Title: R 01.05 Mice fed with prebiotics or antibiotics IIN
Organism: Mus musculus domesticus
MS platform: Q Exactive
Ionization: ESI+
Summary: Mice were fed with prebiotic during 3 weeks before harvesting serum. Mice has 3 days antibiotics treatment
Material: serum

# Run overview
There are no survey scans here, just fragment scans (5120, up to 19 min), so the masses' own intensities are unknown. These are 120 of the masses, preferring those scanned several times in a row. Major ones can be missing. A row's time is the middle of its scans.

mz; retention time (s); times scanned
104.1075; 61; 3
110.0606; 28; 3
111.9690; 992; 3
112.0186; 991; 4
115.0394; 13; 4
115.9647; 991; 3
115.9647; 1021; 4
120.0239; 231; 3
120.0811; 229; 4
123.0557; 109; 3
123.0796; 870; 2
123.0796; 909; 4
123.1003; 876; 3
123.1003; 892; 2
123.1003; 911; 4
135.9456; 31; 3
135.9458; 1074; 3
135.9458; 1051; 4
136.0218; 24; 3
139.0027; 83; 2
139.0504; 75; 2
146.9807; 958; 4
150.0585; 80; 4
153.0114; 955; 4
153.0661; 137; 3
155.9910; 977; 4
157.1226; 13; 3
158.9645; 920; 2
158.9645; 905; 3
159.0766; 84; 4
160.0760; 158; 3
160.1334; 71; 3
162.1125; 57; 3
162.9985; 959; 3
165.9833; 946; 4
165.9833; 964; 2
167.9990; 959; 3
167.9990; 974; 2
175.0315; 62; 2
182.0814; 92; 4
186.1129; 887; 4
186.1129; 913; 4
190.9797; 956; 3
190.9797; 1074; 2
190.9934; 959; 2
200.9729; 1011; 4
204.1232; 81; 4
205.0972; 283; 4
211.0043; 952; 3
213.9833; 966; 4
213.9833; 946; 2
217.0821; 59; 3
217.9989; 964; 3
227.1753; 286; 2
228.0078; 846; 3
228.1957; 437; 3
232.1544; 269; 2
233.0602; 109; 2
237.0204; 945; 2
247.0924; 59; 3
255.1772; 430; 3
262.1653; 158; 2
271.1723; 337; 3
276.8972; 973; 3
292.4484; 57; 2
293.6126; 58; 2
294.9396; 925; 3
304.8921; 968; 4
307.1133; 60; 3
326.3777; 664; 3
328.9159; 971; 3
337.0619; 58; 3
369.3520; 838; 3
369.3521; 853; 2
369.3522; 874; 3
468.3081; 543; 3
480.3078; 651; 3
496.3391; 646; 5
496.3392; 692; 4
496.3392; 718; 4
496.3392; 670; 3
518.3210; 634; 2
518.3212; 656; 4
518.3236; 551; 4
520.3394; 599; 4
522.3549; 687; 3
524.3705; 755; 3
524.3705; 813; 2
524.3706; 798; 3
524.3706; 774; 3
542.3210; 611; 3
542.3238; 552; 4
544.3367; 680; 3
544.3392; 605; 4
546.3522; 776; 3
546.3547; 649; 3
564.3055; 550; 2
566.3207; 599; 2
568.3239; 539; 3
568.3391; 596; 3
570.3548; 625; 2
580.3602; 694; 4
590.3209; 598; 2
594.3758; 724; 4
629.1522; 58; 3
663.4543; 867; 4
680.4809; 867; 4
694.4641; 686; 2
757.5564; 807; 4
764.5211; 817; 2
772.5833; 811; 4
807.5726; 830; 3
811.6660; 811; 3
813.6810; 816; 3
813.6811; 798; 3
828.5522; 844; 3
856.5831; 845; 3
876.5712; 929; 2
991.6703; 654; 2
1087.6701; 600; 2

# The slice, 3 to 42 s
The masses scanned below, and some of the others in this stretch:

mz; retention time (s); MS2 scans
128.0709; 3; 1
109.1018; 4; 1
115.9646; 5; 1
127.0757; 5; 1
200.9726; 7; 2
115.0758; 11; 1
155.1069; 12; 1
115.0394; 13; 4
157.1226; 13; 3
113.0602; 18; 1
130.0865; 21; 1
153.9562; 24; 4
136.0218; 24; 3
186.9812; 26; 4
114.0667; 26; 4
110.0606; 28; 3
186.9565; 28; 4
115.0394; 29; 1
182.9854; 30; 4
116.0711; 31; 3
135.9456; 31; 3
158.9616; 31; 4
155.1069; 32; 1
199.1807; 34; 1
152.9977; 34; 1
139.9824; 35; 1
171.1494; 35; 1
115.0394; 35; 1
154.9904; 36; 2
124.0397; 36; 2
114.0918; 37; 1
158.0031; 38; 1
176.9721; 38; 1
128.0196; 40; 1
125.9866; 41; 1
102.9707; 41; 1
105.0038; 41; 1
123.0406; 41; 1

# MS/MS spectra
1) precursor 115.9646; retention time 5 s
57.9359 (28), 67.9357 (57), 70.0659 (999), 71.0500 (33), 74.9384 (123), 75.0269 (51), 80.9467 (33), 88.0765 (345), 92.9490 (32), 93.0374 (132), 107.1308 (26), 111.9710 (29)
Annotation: No confident match or formula.

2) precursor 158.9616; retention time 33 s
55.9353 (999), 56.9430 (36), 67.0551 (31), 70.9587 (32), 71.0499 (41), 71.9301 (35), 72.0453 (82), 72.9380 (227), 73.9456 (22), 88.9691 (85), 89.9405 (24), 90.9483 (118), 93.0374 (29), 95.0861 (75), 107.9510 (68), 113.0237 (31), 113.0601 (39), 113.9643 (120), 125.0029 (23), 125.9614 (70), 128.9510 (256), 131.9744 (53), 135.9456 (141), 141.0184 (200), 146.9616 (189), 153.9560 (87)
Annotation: Reads as salt cluster ion. Confidence 0.97.

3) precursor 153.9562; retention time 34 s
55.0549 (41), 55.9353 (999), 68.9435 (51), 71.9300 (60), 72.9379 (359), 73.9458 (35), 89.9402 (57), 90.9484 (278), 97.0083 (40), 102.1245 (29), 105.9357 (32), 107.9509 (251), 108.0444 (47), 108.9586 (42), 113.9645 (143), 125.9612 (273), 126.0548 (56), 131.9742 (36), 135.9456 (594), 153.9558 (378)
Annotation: Reads as inorganic or metal-containing ion. Confidence 0.80.

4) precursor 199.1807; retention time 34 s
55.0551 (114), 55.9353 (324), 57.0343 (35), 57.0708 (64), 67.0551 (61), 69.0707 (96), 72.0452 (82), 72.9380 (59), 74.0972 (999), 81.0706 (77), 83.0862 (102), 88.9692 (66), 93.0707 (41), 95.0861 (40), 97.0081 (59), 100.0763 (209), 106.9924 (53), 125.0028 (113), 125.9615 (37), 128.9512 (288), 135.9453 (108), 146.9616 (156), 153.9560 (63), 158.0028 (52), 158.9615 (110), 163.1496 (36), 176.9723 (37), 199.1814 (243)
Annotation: Assigned ions: 100.0763 C5H10NO+, 74.0972 C4H12N+, 55.0551 C4H7+. Ion formula probably C11H23N2O+. Confidence 0.57.
Candidates for C11H22N2O [M+H]+, with the chance of each:
3-cyclohexyl-1,1-diethylurea, CCN(CC)C(=O)NC1CCCCC1 35%
something else 65%

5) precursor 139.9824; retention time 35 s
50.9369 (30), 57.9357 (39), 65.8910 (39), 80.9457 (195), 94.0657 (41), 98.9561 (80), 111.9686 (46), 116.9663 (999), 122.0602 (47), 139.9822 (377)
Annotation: Reads as inorganic or metal-containing ion. Confidence 0.80.

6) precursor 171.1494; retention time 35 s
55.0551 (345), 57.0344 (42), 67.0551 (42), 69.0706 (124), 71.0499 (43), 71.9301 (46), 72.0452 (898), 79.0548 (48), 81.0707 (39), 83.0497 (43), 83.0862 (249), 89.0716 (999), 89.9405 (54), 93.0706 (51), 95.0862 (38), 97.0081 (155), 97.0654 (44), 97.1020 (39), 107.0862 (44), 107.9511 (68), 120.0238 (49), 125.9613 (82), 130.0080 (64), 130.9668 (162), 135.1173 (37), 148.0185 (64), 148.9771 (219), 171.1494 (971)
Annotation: Assigned product ions: 93.0706 C7H9+, 89.0716 C3H9N2O+, 83.0862 C6H11+, 72.0452 C3H6NO+, 69.0706 C5H9+, 55.0551 C4H7+. C9H19N2O+; most likely C9H18N2O as [M+H]+. No structure assigned. Confidence 0.89.
Candidates for C9H18N2O [M+H]+, with the chance of each:
3-Cyclohexyl-1,1-dimethylurea, CN(C)C(=O)NC1CCCCC1 37%
something else 63%

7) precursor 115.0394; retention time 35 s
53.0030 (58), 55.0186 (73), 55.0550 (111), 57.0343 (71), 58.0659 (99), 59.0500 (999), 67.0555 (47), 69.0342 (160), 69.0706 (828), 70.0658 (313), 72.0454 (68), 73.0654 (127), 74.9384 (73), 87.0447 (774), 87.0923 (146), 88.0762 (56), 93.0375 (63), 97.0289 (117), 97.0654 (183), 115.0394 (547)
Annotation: Precursor loses H2O to 97.0289, CO to 87.0447, CH2O2 to 69.0342. Fragments with one fitting formula: 97.0289 C5H5O2+, 87.0447 C4H7O2+, 69.0342 C4H5O+, 59.0500 C3H7O+, 55.0550 C4H7+.

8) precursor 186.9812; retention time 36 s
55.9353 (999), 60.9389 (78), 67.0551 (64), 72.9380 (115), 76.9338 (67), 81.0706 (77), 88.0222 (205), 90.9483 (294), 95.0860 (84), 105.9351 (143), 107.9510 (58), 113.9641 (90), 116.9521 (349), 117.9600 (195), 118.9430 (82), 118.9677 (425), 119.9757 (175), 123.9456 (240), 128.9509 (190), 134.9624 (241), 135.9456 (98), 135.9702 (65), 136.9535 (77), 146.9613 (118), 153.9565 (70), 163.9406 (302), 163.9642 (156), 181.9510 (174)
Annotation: Reads as inorganic or metal-containing ion. Confidence 0.80.

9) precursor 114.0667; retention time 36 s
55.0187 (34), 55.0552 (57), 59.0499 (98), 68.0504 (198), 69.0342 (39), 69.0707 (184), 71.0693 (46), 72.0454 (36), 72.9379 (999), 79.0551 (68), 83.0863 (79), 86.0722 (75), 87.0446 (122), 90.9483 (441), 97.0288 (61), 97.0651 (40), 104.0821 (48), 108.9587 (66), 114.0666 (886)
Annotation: Assigned product ions: 86.0722 C3H8N3+, 59.0499 C3H7O+. Ion formula probably C4H8N3O+.

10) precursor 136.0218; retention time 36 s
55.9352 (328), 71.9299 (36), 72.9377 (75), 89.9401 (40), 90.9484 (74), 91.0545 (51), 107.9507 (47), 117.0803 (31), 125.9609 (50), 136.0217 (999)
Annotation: Reads as inorganic or metal-containing ion. Confidence 0.80.

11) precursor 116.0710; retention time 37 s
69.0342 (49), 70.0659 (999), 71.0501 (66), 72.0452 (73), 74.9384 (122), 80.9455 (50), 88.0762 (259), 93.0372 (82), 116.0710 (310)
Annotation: Precursor loses CO to 88.0762, CH2O2 to 70.0659. Fragments: 88.0762 C4H10NO+, 72.0452 C3H6NO+, 71.0501 C4H7O+, 70.0659 C4H8N+, 69.0342 C4H5O+. [M+H]+ of C5H9NO2, probably Proline, O=C(O)C1CCCN1. Confidence 0.72.
Candidates for C5H9NO2 [M+H]+, with the chance of each:
Proline, O=C(O)C1CCCN1 72%
something else 28%

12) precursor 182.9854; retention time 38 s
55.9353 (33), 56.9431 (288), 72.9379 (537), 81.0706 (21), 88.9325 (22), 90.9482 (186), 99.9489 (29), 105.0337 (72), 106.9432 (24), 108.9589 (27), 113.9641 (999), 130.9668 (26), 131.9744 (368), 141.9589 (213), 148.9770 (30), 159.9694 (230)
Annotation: Reads as inorganic or metal-containing ion. Confidence 0.80.

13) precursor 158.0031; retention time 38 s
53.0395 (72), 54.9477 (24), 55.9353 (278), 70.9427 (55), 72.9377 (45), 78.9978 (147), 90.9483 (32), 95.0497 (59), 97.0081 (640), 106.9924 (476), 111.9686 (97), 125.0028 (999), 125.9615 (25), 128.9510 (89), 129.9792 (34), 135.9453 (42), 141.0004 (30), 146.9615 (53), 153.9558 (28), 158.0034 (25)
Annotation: Fragments with one fitting formula: 53.0395 C4H5+.

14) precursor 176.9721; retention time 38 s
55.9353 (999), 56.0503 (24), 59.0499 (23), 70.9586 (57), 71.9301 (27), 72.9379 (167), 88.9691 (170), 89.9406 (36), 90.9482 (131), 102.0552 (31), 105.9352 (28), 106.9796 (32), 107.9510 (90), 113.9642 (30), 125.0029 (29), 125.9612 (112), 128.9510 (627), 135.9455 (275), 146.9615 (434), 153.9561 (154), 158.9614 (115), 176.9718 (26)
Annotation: Reads as inorganic or metal-containing ion. Confidence 0.80.

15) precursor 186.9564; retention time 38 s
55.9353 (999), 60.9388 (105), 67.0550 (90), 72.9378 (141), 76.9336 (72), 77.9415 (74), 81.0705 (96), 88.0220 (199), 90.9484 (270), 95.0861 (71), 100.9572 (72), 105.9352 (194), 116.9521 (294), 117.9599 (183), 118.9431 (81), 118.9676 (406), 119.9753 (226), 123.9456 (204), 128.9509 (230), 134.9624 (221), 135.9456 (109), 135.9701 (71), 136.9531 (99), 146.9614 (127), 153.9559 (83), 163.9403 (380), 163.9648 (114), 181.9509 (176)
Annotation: Reads as inorganic or metal-containing ion. Confidence 0.80.

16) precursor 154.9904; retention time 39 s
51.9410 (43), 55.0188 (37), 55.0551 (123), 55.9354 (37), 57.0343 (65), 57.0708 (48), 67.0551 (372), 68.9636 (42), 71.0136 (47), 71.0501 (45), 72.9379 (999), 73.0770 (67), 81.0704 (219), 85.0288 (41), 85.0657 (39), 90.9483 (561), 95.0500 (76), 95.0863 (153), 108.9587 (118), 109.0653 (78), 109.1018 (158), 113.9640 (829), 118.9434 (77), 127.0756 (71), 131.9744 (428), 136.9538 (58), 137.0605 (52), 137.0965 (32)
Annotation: Probably not a sample metabolite as such: iron adduct ion, FeC4H7N2O+. Confidence 0.95.

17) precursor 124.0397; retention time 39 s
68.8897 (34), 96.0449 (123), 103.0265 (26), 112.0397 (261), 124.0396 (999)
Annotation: Precursor loses CO to 96.0449. The ion is C6H6NO2+. A better scan would help confirm this. Confidence 0.92.

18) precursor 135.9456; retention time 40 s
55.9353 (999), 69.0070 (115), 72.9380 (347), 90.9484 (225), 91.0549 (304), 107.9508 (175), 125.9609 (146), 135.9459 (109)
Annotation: Reads as inorganic or metal-containing ion. Confidence 0.80.

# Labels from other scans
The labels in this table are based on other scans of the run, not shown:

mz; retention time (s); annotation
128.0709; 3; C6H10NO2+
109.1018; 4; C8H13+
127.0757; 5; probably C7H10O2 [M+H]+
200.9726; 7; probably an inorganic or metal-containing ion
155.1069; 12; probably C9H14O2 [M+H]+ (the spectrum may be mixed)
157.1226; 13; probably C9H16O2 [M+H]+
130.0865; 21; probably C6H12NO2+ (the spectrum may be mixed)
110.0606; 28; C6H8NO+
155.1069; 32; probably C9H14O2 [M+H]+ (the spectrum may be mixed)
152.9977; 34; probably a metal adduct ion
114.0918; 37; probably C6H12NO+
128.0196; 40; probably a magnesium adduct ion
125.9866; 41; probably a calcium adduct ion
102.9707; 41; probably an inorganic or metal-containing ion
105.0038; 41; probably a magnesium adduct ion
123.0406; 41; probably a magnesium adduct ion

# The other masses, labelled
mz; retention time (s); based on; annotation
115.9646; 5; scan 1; no label
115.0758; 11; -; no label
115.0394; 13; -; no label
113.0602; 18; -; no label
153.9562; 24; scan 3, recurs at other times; probably an inorganic or metal-containing ion (perhaps background, or a peak's tail)
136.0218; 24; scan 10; probably an inorganic or metal-containing ion
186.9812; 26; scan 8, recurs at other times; probably an inorganic or metal-containing ion (perhaps background, or a peak's tail)
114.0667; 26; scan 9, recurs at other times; tentatively C4H8N3O+ (perhaps background, or a peak's tail)
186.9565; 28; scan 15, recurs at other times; probably an inorganic or metal-containing ion (perhaps background, or a peak's tail)
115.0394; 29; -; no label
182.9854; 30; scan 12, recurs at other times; probably an inorganic or metal-containing ion (perhaps background, or a peak's tail)
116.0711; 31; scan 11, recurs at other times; likely Proline, C5H9NO2 [M+H]+ (perhaps background, or a peak's tail)
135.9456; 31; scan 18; probably an inorganic or metal-containing ion
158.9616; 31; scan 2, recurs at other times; probably a salt cluster ion (perhaps background, or a peak's tail)
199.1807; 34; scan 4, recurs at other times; tentatively C11H23N2O+ (perhaps background, or a peak's tail)
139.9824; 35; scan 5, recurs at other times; probably an inorganic or metal-containing ion (perhaps background, or a peak's tail)
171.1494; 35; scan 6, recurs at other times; probably C9H18N2O [M+H]+ (perhaps background, or a peak's tail)
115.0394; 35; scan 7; no label
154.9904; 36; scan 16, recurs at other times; probably an iron adduct ion (perhaps background, or a peak's tail)
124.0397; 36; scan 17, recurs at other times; probably C6H6NO2+ (perhaps background, or a peak's tail)
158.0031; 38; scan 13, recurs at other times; no label (perhaps background, or a peak's tail)
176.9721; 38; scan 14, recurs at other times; probably an inorganic or metal-containing ion (perhaps background, or a peak's tail)